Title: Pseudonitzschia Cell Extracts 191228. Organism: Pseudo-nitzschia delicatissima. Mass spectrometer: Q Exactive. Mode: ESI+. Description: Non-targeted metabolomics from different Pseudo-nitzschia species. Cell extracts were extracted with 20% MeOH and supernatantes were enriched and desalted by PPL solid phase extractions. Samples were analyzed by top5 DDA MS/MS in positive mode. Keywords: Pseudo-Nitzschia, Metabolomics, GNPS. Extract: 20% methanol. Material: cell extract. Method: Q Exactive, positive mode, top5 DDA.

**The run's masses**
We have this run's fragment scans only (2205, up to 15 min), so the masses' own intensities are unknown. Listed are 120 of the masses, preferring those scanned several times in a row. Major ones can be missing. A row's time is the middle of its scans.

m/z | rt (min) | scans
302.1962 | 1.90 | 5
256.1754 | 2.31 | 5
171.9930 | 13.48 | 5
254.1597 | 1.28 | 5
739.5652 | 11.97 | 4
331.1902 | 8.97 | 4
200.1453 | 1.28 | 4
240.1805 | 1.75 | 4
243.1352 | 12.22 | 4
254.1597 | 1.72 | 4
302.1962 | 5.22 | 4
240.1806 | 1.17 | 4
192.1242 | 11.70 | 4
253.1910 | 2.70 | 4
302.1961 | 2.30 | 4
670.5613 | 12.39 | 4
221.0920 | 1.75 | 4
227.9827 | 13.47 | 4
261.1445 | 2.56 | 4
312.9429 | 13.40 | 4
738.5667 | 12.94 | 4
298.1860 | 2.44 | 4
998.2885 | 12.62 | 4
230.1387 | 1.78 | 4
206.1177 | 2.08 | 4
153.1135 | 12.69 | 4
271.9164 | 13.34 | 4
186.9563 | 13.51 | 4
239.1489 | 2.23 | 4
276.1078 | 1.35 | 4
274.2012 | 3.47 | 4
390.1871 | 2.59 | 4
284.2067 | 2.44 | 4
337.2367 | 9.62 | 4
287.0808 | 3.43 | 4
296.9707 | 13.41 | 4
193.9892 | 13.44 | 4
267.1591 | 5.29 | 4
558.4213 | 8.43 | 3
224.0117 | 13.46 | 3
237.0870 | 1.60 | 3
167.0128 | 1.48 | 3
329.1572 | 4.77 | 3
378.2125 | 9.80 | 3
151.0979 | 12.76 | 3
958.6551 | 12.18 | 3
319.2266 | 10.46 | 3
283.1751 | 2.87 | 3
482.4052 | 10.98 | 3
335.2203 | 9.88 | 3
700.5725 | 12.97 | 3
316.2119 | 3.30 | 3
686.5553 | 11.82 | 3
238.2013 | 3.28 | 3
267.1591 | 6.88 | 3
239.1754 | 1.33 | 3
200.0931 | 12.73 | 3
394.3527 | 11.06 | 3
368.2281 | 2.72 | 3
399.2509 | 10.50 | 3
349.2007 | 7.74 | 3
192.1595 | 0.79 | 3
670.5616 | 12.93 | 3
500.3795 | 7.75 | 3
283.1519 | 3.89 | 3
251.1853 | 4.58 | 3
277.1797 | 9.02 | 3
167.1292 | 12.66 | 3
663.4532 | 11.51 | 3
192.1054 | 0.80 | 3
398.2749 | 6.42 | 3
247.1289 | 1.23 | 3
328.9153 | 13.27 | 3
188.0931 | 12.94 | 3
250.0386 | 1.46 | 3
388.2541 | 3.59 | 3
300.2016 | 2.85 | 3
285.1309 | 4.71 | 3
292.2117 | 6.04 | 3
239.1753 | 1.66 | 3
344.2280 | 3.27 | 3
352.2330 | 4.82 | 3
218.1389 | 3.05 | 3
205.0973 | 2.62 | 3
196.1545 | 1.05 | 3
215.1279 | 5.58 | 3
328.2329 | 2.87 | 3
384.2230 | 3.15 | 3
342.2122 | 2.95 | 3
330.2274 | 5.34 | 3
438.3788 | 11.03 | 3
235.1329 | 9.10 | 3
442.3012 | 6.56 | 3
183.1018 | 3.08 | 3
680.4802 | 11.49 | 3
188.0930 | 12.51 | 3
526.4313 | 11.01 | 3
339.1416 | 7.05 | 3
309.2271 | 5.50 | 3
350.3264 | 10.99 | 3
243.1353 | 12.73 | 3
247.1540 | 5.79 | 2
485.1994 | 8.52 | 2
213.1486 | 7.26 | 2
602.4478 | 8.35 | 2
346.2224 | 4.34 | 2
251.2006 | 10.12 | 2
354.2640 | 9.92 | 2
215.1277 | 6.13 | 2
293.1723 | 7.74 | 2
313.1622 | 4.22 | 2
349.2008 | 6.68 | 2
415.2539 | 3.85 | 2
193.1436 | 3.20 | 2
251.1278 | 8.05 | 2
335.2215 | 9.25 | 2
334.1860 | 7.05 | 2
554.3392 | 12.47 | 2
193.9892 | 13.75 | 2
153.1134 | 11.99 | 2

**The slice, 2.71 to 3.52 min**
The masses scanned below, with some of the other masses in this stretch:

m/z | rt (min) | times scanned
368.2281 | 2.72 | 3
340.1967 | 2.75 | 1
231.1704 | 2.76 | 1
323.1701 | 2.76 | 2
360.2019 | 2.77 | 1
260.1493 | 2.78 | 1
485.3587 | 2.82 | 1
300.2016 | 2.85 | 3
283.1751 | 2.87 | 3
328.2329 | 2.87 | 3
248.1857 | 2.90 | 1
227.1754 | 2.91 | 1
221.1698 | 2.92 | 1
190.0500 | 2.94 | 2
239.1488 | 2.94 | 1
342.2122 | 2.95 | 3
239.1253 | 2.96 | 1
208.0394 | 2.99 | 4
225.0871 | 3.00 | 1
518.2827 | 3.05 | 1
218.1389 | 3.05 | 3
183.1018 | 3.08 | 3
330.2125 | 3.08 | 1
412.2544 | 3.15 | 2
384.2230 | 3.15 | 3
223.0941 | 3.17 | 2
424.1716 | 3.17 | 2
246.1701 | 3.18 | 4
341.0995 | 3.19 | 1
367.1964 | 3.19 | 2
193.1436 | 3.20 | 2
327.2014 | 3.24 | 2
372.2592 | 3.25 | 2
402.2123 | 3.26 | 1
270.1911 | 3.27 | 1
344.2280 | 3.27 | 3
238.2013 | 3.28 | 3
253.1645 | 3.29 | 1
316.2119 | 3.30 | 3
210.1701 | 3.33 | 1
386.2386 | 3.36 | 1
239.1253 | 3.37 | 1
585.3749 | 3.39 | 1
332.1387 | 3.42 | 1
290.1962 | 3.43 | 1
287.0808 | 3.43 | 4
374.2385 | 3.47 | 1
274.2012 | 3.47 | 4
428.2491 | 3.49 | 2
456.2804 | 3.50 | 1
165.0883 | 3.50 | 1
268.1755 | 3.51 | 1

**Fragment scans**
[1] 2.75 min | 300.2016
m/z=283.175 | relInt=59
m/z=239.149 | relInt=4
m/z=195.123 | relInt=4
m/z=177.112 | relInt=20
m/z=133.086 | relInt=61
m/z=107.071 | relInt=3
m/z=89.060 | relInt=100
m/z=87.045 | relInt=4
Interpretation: Assigned product ions: 283.175 C12H27O7+, 195.123 C8H19O5+, 133.086 C6H13O3+, 89.060 C4H9O2+. C12H26O7, seen as [M+NH4]+; assigned to Hexaethylene glycol, OCCOCCOCCOCCOCCOCCO. (p = 0.95). Class: Organooxygen compounds.
Ranked candidates for C12H26O7 [M+NH4]+: Hexaethylene glycol, OCCOCCOCCOCCOCCOCCO (95%) | none of these (5%)

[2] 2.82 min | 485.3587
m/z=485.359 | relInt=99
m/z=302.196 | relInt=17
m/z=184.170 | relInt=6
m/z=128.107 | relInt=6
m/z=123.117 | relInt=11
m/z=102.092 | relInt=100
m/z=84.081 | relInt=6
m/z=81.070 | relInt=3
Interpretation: Assigned ions: 302.196 C15H28NO5+, 123.117 C9H15+, 102.092 C5H12NO+, 84.081 C5H10N+. Likely CC1(C)CC(OC(=O)CCC(=O)OC2CC(C)(C)N(CCO)C(C)(C)C2)CC(C)(C)N1CCO (C26H48N2O6, [M+H]+). (p = 0.72). Class: Piperidines.
Ranked candidates for C26H48N2O6 [M+H]+: CC1(C)CC(OC(=O)CCC(=O)OC2CC(C)(C)N(CCO)C(C)(C)C2)CC(C)(C)N1CCO (72%) | CCON1C(C)(C)CC(OC(=O)CCC(=O)OC2CC(C)(C)N(OCC)C(C)(C)C2)CC1(C)C (4%) | none of these (24%)

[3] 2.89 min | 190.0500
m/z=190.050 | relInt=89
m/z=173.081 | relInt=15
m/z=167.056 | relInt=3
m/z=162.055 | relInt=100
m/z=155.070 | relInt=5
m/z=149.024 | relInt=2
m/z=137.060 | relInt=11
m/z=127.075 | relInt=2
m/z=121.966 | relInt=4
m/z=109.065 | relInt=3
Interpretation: Tentatively Kynurenic acid, O=C(O)c1cc(=O)c2ccccc2[nH]1 (C10H7NO3, [M+H]+). (p = 0.63).
Ranked candidates for C10H7NO3 [M+H]+: Kynurenic acid, O=C(O)c1cc(=O)c2ccccc2[nH]1 (63%) | 8-hydroxy-2-quinolinecarboxylic acid, O=C(O)c1ccc2cccc(O)c2n1 (6%) | none of these (31%)

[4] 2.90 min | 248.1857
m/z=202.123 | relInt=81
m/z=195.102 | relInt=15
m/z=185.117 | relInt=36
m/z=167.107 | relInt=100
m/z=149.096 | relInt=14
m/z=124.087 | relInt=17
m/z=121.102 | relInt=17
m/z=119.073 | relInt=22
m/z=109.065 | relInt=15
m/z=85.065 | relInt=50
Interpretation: Peaks explained: 185.117 C10H17O3+, 167.107 C10H15O2+, 85.065 C5H9O+. Ion formula probably C12H26NO4+. (p = 0.81).
Ranked candidates for C12H22O4 [M+NH4]+: 10-ethoxy-10-oxodecanoic acid, CCOC(=O)CCCCCCCCC(=O)O (10%) | none of these (90%)

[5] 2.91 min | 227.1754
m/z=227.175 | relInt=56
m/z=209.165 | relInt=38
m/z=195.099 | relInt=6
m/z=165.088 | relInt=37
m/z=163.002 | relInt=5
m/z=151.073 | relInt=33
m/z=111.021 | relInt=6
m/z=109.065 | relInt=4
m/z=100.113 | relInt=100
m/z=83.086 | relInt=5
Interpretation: Tentatively 1,8-diazacyclotetradecane-2,7-dione, O=C1CCCCC(=O)NCCCCCCN1 (C12H22N2O2, [M+H]+). This scan alone may not settle the call. (p = 0.59).
Ranked candidates for C12H22N2O2 [M+H]+: 1,8-diazacyclotetradecane-2,7-dione, O=C1CCCCC(=O)NCCCCCCN1 (59%) | none of these (41%)

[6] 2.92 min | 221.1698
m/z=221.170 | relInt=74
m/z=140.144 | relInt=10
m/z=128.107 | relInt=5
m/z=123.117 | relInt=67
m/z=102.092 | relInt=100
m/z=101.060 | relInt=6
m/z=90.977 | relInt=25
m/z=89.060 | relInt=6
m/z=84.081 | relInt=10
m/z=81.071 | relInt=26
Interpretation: Low-mass fragments fit 102.092 C5H12NO+.

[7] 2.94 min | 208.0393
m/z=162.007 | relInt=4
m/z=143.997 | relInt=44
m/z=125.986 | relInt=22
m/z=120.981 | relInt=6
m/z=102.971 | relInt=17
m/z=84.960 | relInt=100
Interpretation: Probably not a sample metabolite as such: calcium adduct ion, CaC7H10N3O2+. (p = 0.80)

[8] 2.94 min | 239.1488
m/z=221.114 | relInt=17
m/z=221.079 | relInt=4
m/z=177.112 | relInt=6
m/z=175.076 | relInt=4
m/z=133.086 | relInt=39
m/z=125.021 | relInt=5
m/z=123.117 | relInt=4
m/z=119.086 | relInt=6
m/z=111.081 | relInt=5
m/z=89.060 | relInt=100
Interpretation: Fragment formulas: 177.112 C8H17O4+, 133.086 C6H13O3+, 89.060 C4H9O2+. Likely pentaethylene glycol, OCCOCCOCCOCCOCCO (C10H22O6, [M+H]+). (p = 0.86). Class: Organooxygen compounds.
Ranked candidates for C10H22O6 [M+H]+: pentaethylene glycol, OCCOCCOCCOCCOCCO (86%) | none of these (14%)

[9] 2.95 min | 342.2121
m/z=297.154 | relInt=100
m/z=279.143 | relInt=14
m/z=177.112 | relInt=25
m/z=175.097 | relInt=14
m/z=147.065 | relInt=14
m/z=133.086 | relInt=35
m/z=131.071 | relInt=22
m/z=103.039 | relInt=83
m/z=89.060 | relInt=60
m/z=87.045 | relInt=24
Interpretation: Fragment formulas: 297.154 C12H25O8+, 177.112 C8H17O4+, 133.086 C6H13O3+, 103.039 C4H7O3+, 89.060 C4H9O2+, 87.045 C4H7O2+. [M+NH4]+ of C14H28O8; a weak lead is CCOC(=O)COCCOCCOCCOCCOCCO or something close to it. (p = 0.51).
Ranked candidates for C14H28O8 [M+NH4]+: CCOC(=O)COCCOCCOCCOCCOCCO (42%) | none of these (58%)

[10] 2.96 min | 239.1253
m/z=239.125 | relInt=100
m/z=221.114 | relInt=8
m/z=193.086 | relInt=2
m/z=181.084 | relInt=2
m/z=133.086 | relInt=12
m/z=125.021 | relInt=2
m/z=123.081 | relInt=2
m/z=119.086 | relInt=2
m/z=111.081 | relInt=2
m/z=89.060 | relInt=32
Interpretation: Assigned ions: 133.086 C6H13O3+, 125.021 C4H6NaO3+, 119.086 C9H11+, 89.060 C4H9O2+. Ion C11H20NaO4+, likely [M+Na]+ of C11H20O4; structure open. (p = 0.74)

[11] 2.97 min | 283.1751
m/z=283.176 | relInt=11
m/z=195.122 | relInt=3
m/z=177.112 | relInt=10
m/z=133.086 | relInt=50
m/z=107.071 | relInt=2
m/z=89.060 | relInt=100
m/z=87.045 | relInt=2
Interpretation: This mass peaks at the same time as that of scan 1, and together they fit one molecule, C12H26O7, as [M+NH4]+ there and [M+H]+ here. Fragments: 177.112 C8H17O4+, 133.086 C6H13O3+, 89.060 C4H9O2+. Putatively Hexaethylene glycol (C12H26O7, [M+H]+): O(CCOCCO)CCOCCOCCOCCO. (Organic oxygen compounds > Organooxygen compounds)

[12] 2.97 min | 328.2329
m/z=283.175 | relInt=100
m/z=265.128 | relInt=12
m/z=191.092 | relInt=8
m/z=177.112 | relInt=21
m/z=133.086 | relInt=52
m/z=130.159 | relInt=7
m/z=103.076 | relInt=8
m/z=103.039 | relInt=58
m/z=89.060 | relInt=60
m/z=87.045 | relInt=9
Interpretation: Assigned product ions: 283.175 C12H27O7+, 103.039 C4H7O3+, 89.060 C4H9O2+. Ion C14H34NO7+, likely [M+NH4]+ of C14H30O7; structure open. (p = 0.88). Class: Organooxygen compounds.
Ranked candidates for C14H30O7 [M+NH4]+: CCOCCOCCOCCOCCOCCOCCO (38%) | CCC(O)COCCOCCOCCOCCOCCO (4%) | none of these (58%)

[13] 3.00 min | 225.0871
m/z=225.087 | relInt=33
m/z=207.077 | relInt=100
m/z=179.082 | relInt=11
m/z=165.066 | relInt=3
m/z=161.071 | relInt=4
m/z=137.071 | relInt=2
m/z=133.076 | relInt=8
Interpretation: Assigned ions: 207.077 C10H11N2O3+, 179.082 C9H11N2O2+. Ion C10H13N2O4+, likely [M+H]+ of C10H12N2O4; structure open. (p = 0.86)

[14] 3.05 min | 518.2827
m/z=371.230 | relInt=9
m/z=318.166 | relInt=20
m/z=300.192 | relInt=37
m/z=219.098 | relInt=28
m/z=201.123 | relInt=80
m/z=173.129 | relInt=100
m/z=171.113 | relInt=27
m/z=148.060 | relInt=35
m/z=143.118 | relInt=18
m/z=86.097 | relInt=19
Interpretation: Fragment formulas: 201.123 C9H17N2O3+, 173.129 C8H17N2O2+. Ion C22H40N5O9+, likely [M+H]+ of C22H39N5O9; structure open. (p = 0.96) Class: Polypeptides.

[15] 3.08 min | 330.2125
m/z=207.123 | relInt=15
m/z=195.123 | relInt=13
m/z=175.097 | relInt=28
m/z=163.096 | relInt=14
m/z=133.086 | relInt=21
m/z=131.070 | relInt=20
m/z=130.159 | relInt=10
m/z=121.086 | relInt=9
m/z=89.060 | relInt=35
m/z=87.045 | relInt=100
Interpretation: Fragment formulas: 175.097 C8H15O4+, 133.086 C6H13O3+, 89.060 C4H9O2+, 87.045 C4H7O2+. Ion C13H32NO8+, likely [M+NH4]+ of C13H28O8; structure open. (p = 0.80). Class: Organooxygen compounds.
Ranked candidates for C13H28O8 [M+NH4]+: OCCOCCOCCOCCOCCOCC(O)CO (6%) | COC(O)COCCOCCOCCOCCOCCO (5%) | none of these (89%)

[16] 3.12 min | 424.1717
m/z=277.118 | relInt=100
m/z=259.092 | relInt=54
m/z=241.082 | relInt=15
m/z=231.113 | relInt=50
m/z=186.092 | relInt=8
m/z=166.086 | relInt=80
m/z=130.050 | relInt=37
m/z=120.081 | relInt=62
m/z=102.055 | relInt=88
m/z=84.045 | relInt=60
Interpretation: Fragment formulas: 277.118 C14H17N2O4+, 166.086 C9H12NO2+, 102.055 C4H8NO2+. Ion C19H26N3O8+, likely [M+H]+ of C19H25N3O8; structure open. (p = 1.00).
Ranked candidates for C19H25N3O8 [M+H]+: Glu-Glu-Phe, NC(CCC(=O)O)C(=O)NC(CCC(=O)O)C(=O)NC(Cc1ccccc1)C(=O)O (23%) | Glu-Phe-Glu, NC(CCC(=O)O)C(=O)NC(Cc1ccccc1)C(=O)NC(CCC(=O)O)C(=O)O (6%) | none of these (71%)

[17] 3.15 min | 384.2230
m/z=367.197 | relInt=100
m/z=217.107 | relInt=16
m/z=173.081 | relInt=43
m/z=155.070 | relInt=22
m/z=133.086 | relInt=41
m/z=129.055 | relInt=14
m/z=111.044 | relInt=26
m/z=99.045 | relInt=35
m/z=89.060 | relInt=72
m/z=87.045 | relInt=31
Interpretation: Assigned product ions: 367.197 C16H31O9+, 89.060 C4H9O2+. Ion C16H34NO9+, likely [M+NH4]+ of C16H30O9; structure open. (p = 0.93).
Ranked candidates for C16H30O9 [M+NH4]+: OCCOCCOCCOCCOCCOC1COC2C(O)COC12 (in silico) (17%) | none of these (83%)

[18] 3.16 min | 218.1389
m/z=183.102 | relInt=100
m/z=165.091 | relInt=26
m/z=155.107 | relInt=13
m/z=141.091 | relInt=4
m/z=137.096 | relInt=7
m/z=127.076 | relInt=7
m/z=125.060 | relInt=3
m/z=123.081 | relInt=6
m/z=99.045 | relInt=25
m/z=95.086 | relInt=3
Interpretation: Peaks explained: 183.102 C10H15O3+, 165.091 C10H13O2+, 155.107 C9H15O2+, 137.096 C9H13O+, 127.076 C7H11O2+, 99.045 C5H7O2+. Ion formula C10H20NO4+; adduct and structure open. (p = 1.00)

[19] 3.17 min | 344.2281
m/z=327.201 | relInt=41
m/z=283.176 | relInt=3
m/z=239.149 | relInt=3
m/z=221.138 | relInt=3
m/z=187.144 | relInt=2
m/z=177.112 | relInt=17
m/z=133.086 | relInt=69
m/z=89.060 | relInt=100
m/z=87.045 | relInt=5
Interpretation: C14H30O8, seen as [M+NH4]+; assigned to heptaethylene glycol, OCCOCCOCCOCCOCCOCCOCCO. (p = 0.96). Class: Organooxygen compounds.
Ranked candidates for C14H30O8 [M+NH4]+: heptaethylene glycol, OCCOCCOCCOCCOCCOCCOCCO (96%) | none of these (4%)

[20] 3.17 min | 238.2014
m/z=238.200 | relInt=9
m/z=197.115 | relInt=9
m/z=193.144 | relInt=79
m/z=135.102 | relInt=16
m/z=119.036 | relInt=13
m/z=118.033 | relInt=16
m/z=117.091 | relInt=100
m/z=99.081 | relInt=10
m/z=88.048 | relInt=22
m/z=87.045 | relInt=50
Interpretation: Ion formula probably C11H28NO4+. This spectrum alone may not be enough to confirm it. (p = 0.67)

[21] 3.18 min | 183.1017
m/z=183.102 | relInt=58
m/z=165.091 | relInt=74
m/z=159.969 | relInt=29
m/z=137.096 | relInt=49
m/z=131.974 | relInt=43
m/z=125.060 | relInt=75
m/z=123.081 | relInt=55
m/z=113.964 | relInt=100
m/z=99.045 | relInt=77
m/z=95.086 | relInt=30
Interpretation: Assigned product ions: 165.091 C10H13O2+, 125.060 C7H9O2+, 123.081 C8H11O+, 99.045 C5H7O2+. Ion C10H15O3+, likely [M+H]+ of C10H14O3; structure open. (p = 0.84)

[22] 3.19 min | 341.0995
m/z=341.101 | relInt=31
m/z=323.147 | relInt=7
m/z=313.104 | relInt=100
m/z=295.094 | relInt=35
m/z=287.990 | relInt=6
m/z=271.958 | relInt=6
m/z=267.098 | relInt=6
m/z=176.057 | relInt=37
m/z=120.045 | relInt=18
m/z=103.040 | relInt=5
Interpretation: Assigned product ions: 313.104 C14H13N6O3+, 295.094 C14H11N6O2+, 176.057 C7H6N5O+, 120.045 C7H6NO+, 103.040 C4H7O3+. Tentatively Nc1nc2ncc(CN(C=O)c3ccc(C(=O)O)cc3)nc2c(=O)[nH]1 (C15H12N6O4, [M+H]+). (p = 0.54).
Ranked candidates for C15H12N6O4 [M+H]+: Nc1nc2ncc(CN(C=O)c3ccc(C(=O)O)cc3)nc2c(=O)[nH]1 (54%) | Nc1nc2ncc(CNc3ccc(C(=O)C(=O)O)cc3)nc2c(=O)[nH]1 (5%) | none of these (41%)

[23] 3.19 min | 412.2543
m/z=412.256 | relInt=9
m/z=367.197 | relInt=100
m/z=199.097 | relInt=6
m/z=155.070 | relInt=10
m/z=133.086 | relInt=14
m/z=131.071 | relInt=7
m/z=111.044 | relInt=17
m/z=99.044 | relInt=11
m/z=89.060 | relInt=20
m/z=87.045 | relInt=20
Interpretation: Ion formula probably C18H38NO9+. This ion alone may not settle the call. (p = 0.64)

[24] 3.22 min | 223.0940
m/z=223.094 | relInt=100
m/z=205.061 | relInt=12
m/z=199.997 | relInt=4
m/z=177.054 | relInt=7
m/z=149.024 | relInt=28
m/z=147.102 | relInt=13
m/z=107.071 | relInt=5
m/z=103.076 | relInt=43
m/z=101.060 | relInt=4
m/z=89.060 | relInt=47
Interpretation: Ion C10H16NaO4+, likely [M+Na]+ of C10H16O4; structure open. This ion alone may not settle the call. (p = 0.88)

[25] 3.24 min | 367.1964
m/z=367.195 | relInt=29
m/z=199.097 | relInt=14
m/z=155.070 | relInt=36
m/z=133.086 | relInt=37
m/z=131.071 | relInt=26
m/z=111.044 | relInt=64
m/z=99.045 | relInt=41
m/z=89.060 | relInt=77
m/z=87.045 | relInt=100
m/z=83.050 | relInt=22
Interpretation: Comes out with scan 17, and the two masses fit one molecule, C16H30O9, as [M+NH4]+ there and [M+H]+ here. The ion is then C16H31O9+.
Ranked candidates for C16H30O9 [M+H]+: OCCOCCOCCOC=COC=COCCOCCOCCO (40%) | OCCOCCOCCOC1COC2C(OCCOCCO)COC12 (in silico) (6%) | none of these (54%)

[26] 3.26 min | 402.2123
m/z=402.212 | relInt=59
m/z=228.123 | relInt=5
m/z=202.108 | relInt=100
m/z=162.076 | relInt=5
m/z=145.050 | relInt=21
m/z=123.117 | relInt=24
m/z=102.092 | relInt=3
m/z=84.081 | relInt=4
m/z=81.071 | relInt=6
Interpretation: Fragments: 228.123 C11H18NO4+, 202.108 C9H16NO4+, 162.076 C6H12NO4+, 145.050 C6H9O4+, 123.117 C9H15+, 81.071 C6H9+. Ion formula C19H32NO8+; adduct and structure open. (p = 0.98) Class: Carboxylic acids and derivatives.

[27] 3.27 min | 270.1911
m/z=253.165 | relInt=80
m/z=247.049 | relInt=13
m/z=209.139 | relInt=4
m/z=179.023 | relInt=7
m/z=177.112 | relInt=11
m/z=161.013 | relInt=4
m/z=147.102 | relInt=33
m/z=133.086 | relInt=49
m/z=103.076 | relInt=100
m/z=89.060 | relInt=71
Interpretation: Assigned product ions: 253.165 C11H25O6+, 103.076 C5H11O2+, 89.060 C4H9O2+. C11H24O6, seen as [M+NH4]+; assigned to 2,5,8,11,14-Pentaoxahexadecan-16-ol, COCCOCCOCCOCCOCCO. (p = 0.95). Class: Organooxygen compounds.
Ranked candidates for C11H24O6 [M+NH4]+: 2,5,8,11,14-Pentaoxahexadecan-16-ol, COCCOCCOCCOCCOCCO (95%) | none of these (5%)

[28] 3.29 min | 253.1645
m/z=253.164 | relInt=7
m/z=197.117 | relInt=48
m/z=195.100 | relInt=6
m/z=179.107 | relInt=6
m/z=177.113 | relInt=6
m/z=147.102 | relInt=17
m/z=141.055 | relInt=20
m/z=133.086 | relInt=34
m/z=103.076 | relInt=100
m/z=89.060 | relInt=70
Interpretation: Appears at about the same time as scan 27, and the two masses fit one molecule, C11H24O6, as [M+NH4]+ there and [M+H]+ here. Fragment formulas: 133.086 C6H13O3+, 103.076 C5H11O2+, 89.060 C4H9O2+. Likely 2,5,8,11,14-Pentaoxahexadecan-16-ol, COCCOCCOCCOCCOCCO (C11H24O6, [M+H]+). (p = 0.80). Class: Organooxygen compounds.
Ranked candidates for C11H24O6 [M+H]+: 2,5,8,11,14-Pentaoxahexadecan-16-ol, COCCOCCOCCOCCOCCO (80%) | none of these (20%)

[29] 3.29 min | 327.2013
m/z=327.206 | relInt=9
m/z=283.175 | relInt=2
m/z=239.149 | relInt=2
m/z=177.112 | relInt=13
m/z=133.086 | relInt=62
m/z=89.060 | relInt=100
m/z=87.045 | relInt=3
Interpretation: Comes out with scan 19, and the two masses fit one molecule, C14H30O8, as [M+NH4]+ there and [M+H]+ here. So this ion is probably C14H31O8+.

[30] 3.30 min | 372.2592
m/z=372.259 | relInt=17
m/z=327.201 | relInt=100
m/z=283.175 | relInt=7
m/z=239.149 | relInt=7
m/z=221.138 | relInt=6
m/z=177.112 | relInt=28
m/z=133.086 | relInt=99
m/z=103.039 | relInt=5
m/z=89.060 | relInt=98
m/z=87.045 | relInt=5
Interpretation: Assigned product ions: 327.201 C14H31O8+, 133.086 C6H13O3+. Ion C16H38NO8+, likely [M+NH4]+ of C16H34O8; structure open. (p = 0.95). Class: Organooxygen compounds.
Ranked candidates for C16H34O8 [M+NH4]+: CCOCCOCCOCCOCCOCCOCCOCCO (20%) | none of these (80%)

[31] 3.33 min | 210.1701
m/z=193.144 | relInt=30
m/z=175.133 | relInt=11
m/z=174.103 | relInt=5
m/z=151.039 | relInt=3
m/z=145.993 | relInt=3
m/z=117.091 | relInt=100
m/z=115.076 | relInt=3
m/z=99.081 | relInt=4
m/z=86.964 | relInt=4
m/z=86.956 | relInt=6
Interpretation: Peaks explained: 193.144 C9H21O4+, 175.133 C9H19O3+, 117.091 C6H13O2+. Ion C9H24NO4+, likely [M+NH4]+ of C9H20O4; structure open. (p = 0.98). Class: Organooxygen compounds.
Ranked candidates for C9H20O4 [M+NH4]+: 3-[3-(3-hydroxypropoxy)propoxy]propan-1-ol, OCCCOCCCOCCCO (18%) | none of these (82%)

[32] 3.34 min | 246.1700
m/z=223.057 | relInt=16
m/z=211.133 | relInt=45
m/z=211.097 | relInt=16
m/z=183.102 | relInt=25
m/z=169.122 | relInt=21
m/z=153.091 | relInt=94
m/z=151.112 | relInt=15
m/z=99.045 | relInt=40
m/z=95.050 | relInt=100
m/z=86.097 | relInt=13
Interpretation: Fragments: 211.133 C12H19O3+, 153.091 C9H13O2+, 99.045 C5H7O2+, 95.050 C6H7O+. Ion C12H24NO4+, likely [M+NH4]+ of C12H20O4; structure open. (p = 0.94).
Ranked candidates for C12H20O4 [M+NH4]+: CC(=O)CCC(=O)CCCCCCC(=O)O (in silico) (11%) | none of these (89%)

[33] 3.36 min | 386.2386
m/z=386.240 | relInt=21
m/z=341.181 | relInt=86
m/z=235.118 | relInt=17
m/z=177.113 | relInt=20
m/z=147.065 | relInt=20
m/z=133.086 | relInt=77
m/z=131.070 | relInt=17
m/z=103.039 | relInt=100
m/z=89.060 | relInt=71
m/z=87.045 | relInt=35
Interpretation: Assigned product ions: 341.181 C14H29O9+, 133.086 C6H13O3+, 103.039 C4H7O3+, 89.060 C4H9O2+. Ion C16H36NO9+, likely [M+NH4]+ of C16H32O9; structure open. (p = 0.97).
Ranked candidates for C16H32O9 [M+NH4]+: CCOC(=O)COCCOCCOCCOCCOCCOCCO (14%) | none of these (86%)

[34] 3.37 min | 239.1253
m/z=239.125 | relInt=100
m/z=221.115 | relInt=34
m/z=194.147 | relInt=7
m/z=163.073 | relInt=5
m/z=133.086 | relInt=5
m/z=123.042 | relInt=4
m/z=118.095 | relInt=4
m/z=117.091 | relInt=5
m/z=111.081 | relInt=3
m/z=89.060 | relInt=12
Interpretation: Fragments: 221.115 C11H18NaO3+, 133.086 C6H13O3+, 117.091 C6H13O2+, 89.060 C4H9O2+. Ion formula probably C11H20NaO4+. (p = 0.60)

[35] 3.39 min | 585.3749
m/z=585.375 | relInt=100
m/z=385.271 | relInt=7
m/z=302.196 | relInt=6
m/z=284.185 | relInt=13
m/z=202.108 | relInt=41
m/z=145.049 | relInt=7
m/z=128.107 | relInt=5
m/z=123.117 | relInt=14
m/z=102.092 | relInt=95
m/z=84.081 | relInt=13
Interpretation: Peaks explained: 385.271 C20H37N2O5+, 284.185 C15H26NO4+, 202.108 C9H16NO4+, 123.117 C9H15+, 102.092 C5H12NO+, 84.081 C5H10N+. Ion formula probably C30H53N2O9+. (p = 0.69).
Ranked candidates for C30H52N2O9 [M+H]+: CC1(C)CC(OC(=O)CCC(=O)OC2CC(C)(C)N(CCOC(=O)CCC(=O)O)C(C)(C)C2)CC(C)(C)N1CCO (in silico) (10%) | none of these (90%)

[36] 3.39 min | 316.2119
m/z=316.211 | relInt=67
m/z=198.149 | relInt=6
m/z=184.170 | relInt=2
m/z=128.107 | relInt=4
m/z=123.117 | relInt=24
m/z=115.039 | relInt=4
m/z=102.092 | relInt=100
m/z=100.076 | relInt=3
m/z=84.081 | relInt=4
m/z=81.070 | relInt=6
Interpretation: Assigned ions: 198.149 C11H20NO2+, 123.117 C9H15+, 102.092 C5H12NO+. Ion C16H30NO5+, likely [M+H]+ of C16H29NO5; structure open. (p = 0.90). Class: Fatty Acyls.
Ranked candidates for C16H29NO5 [M+H]+: COC(=O)CCC(=O)OCCN1C(C)(C)CC(O)CC1(C)C (11%) | CC1(C)CC(OC(=O)CCCC(=O)O)CC(C)(C)N1CCO (in silico) (3%) | COC(=O)CCC(=O)OC1CC(C)(C)N(CCO)C(C)(C)C1 (in silico) (3%) | none of these (83%)

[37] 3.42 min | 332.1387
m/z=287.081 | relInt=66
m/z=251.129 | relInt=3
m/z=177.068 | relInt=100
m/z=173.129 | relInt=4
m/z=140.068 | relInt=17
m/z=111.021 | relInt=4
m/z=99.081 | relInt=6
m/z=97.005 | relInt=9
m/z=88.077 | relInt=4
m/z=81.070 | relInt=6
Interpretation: Mass differences fit C2H7N to 287.081. Low-mass fragments fit 99.081 C6H11O+, 81.070 C6H9+.

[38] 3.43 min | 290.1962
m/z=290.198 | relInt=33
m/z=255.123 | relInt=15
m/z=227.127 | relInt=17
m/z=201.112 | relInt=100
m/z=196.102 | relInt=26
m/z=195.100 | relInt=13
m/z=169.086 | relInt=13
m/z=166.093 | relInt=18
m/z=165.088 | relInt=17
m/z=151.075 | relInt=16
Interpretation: Peaks explained: 201.112 C10H17O4+, 151.075 C9H11O2+. Ion formula probably C14H28NO5+. (p = 0.51)

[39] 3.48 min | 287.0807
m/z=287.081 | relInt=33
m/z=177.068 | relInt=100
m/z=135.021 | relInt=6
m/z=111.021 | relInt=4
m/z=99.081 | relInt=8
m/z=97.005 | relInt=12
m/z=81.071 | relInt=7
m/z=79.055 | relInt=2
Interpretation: Assigned ions: 177.068 C7H14O3P+, 99.081 C6H11O+, 97.005 CH6O3P+, 81.071 C6H9+. Likely CCC1(COP(C)(=O)OC)COP(C)(=O)OC1 (C9H20O6P2, [M+H]+). (p = 0.78). Class: Organooxygen compounds.
Ranked candidates for C9H20O6P2 [M+H]+: CCC1(COP(C)(=O)OC)COP(C)(=O)OC1 (78%) | none of these (22%)

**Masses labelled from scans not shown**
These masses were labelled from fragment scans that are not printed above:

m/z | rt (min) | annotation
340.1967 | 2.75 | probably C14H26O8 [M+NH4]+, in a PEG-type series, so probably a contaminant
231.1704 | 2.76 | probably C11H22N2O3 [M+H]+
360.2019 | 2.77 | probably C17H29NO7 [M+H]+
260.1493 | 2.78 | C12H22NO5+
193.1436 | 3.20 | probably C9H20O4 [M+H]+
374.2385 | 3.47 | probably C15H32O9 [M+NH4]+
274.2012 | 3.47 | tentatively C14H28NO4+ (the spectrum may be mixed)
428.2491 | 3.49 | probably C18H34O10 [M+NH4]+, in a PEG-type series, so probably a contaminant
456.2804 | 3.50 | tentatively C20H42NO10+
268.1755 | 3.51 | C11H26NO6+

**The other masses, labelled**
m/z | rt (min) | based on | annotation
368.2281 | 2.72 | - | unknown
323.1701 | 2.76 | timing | probably [M+H]+ of the molecule that gives 340.1967 (C14H26O8), in a PEG-type series, so probably a contaminant
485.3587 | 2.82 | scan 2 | likely CC1(C)CC(OC(=O)CCC(=O)OC2CC(C)(C)N(CCO)C(C)(C)C2)CC(C)(C)N1CCO, C26H48N2O6 [M+H]+, usually a lab contaminant
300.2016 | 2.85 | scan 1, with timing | probably [M+NH4]+ of the molecule that gives 283.1751 (putatively Hexaethylene glycol), usually a lab contaminant
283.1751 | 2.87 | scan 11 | putatively Hexaethylene glycol, C12H26O7 [M+H]+, usually a lab contaminant
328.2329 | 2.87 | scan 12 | probably C14H30O7 [M+NH4]+, in a PEG-type series, so probably a contaminant
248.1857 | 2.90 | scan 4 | tentatively C12H26NO4+
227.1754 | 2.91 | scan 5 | tentatively 1,8-diazacyclotetradecane-2,7-dione, C12H22N2O2 [M+H]+, usually a lab contaminant
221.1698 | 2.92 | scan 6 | unknown
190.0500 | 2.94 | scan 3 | tentatively Kynurenic acid, C10H7NO3 [M+H]+
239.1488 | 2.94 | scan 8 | likely pentaethylene glycol, C10H22O6 [M+H]+, usually a lab contaminant
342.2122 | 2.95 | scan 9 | tentatively CCOC(=O)COCCOCCOCCOCCOCCO or an isomer, C14H28O8 [M+NH4]+, usually a lab contaminant
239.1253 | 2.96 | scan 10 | probably C11H20O4 [M+Na]+
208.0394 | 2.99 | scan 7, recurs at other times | probably a calcium adduct ion (perhaps background, or a peak's tail)
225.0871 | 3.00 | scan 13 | probably C10H12N2O4 [M+H]+
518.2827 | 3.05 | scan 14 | probably C22H39N5O9 [M+H]+
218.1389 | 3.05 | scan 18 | C10H20NO4+
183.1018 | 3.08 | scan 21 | probably C10H14O3 [M+H]+
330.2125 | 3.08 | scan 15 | probably C13H28O8 [M+NH4]+
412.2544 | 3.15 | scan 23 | tentatively C18H38NO9+
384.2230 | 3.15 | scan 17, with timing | probably [M+NH4]+ of the molecule that gives 367.1964 (C16H30O9)
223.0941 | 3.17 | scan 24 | probably C10H16O4 [M+Na]+
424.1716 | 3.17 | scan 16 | probably C19H25N3O8 [M+H]+
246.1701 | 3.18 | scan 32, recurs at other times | probably C12H20O4 [M+NH4]+ (perhaps background, or a peak's tail)
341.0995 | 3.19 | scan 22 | tentatively Nc1nc2ncc(CN(C=O)c3ccc(C(=O)O)cc3)nc2c(=O)[nH]1, C15H12N6O4 [M+H]+
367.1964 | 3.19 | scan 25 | probably C16H30O9 [M+H]+
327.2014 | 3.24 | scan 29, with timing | probably [M+H]+ of the molecule that gives 344.2280 (heptaethylene glycol), usually a lab contaminant
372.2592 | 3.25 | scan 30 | probably C16H34O8 [M+NH4]+, in a PEG-type series, so probably a contaminant
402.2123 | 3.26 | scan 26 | C19H32NO8+
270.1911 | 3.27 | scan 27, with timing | probably [M+NH4]+ of the molecule that gives 253.1645 (likely 2,5,8,11,14-Pentaoxahexadecan-16-ol), usually a lab contaminant
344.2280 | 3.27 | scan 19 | heptaethylene glycol, C14H30O8 [M+NH4]+, usually a lab contaminant
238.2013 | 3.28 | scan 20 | tentatively C11H28NO4+
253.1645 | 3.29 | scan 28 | likely 2,5,8,11,14-Pentaoxahexadecan-16-ol, C11H24O6 [M+H]+, usually a lab contaminant
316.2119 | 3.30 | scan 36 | probably C16H29NO5 [M+H]+
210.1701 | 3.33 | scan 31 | probably C9H20O4 [M+NH4]+
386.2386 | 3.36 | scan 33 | probably C16H32O9 [M+NH4]+, in a PEG-type series, so probably a contaminant
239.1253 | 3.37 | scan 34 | tentatively C11H20NaO4+
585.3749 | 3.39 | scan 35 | tentatively C30H53N2O9+
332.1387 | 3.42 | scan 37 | unknown
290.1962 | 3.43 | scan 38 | tentatively C14H28NO5+
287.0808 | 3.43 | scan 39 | likely CCC1(COP(C)(=O)OC)COP(C)(=O)OC1, C9H20O6P2 [M+H]+, usually a lab contaminant
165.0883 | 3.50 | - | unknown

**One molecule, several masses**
- At 2.75 min, 2 masses probably come from one molecule, C14H26O8, in a PEG-type series, so probably a contaminant: 340.1967 [M+NH4]+ and 323.1701 [M+H]+.
- At 2.87 min, 2 masses probably come from one molecule, putatively Hexaethylene glycol (C12H26O7), usually a lab contaminant: 283.1751 [M+H]+ and 300.2016 [M+NH4]+.
- At 3.19 min, 2 masses probably come from one molecule, C16H30O9: 367.1964 [M+H]+ and 384.2230 [M+NH4]+.
- At 3.27 min, 2 masses probably come from one molecule, heptaethylene glycol (C14H30O8), usually a lab contaminant: 344.2280 [M+NH4]+ and 327.2014 [M+H]+.
- At 3.29 min, 2 masses probably come from one molecule, likely 2,5,8,11,14-Pentaoxahexadecan-16-ol (C11H24O6), usually a lab contaminant: 253.1645 [M+H]+ and 270.1911 [M+NH4]+.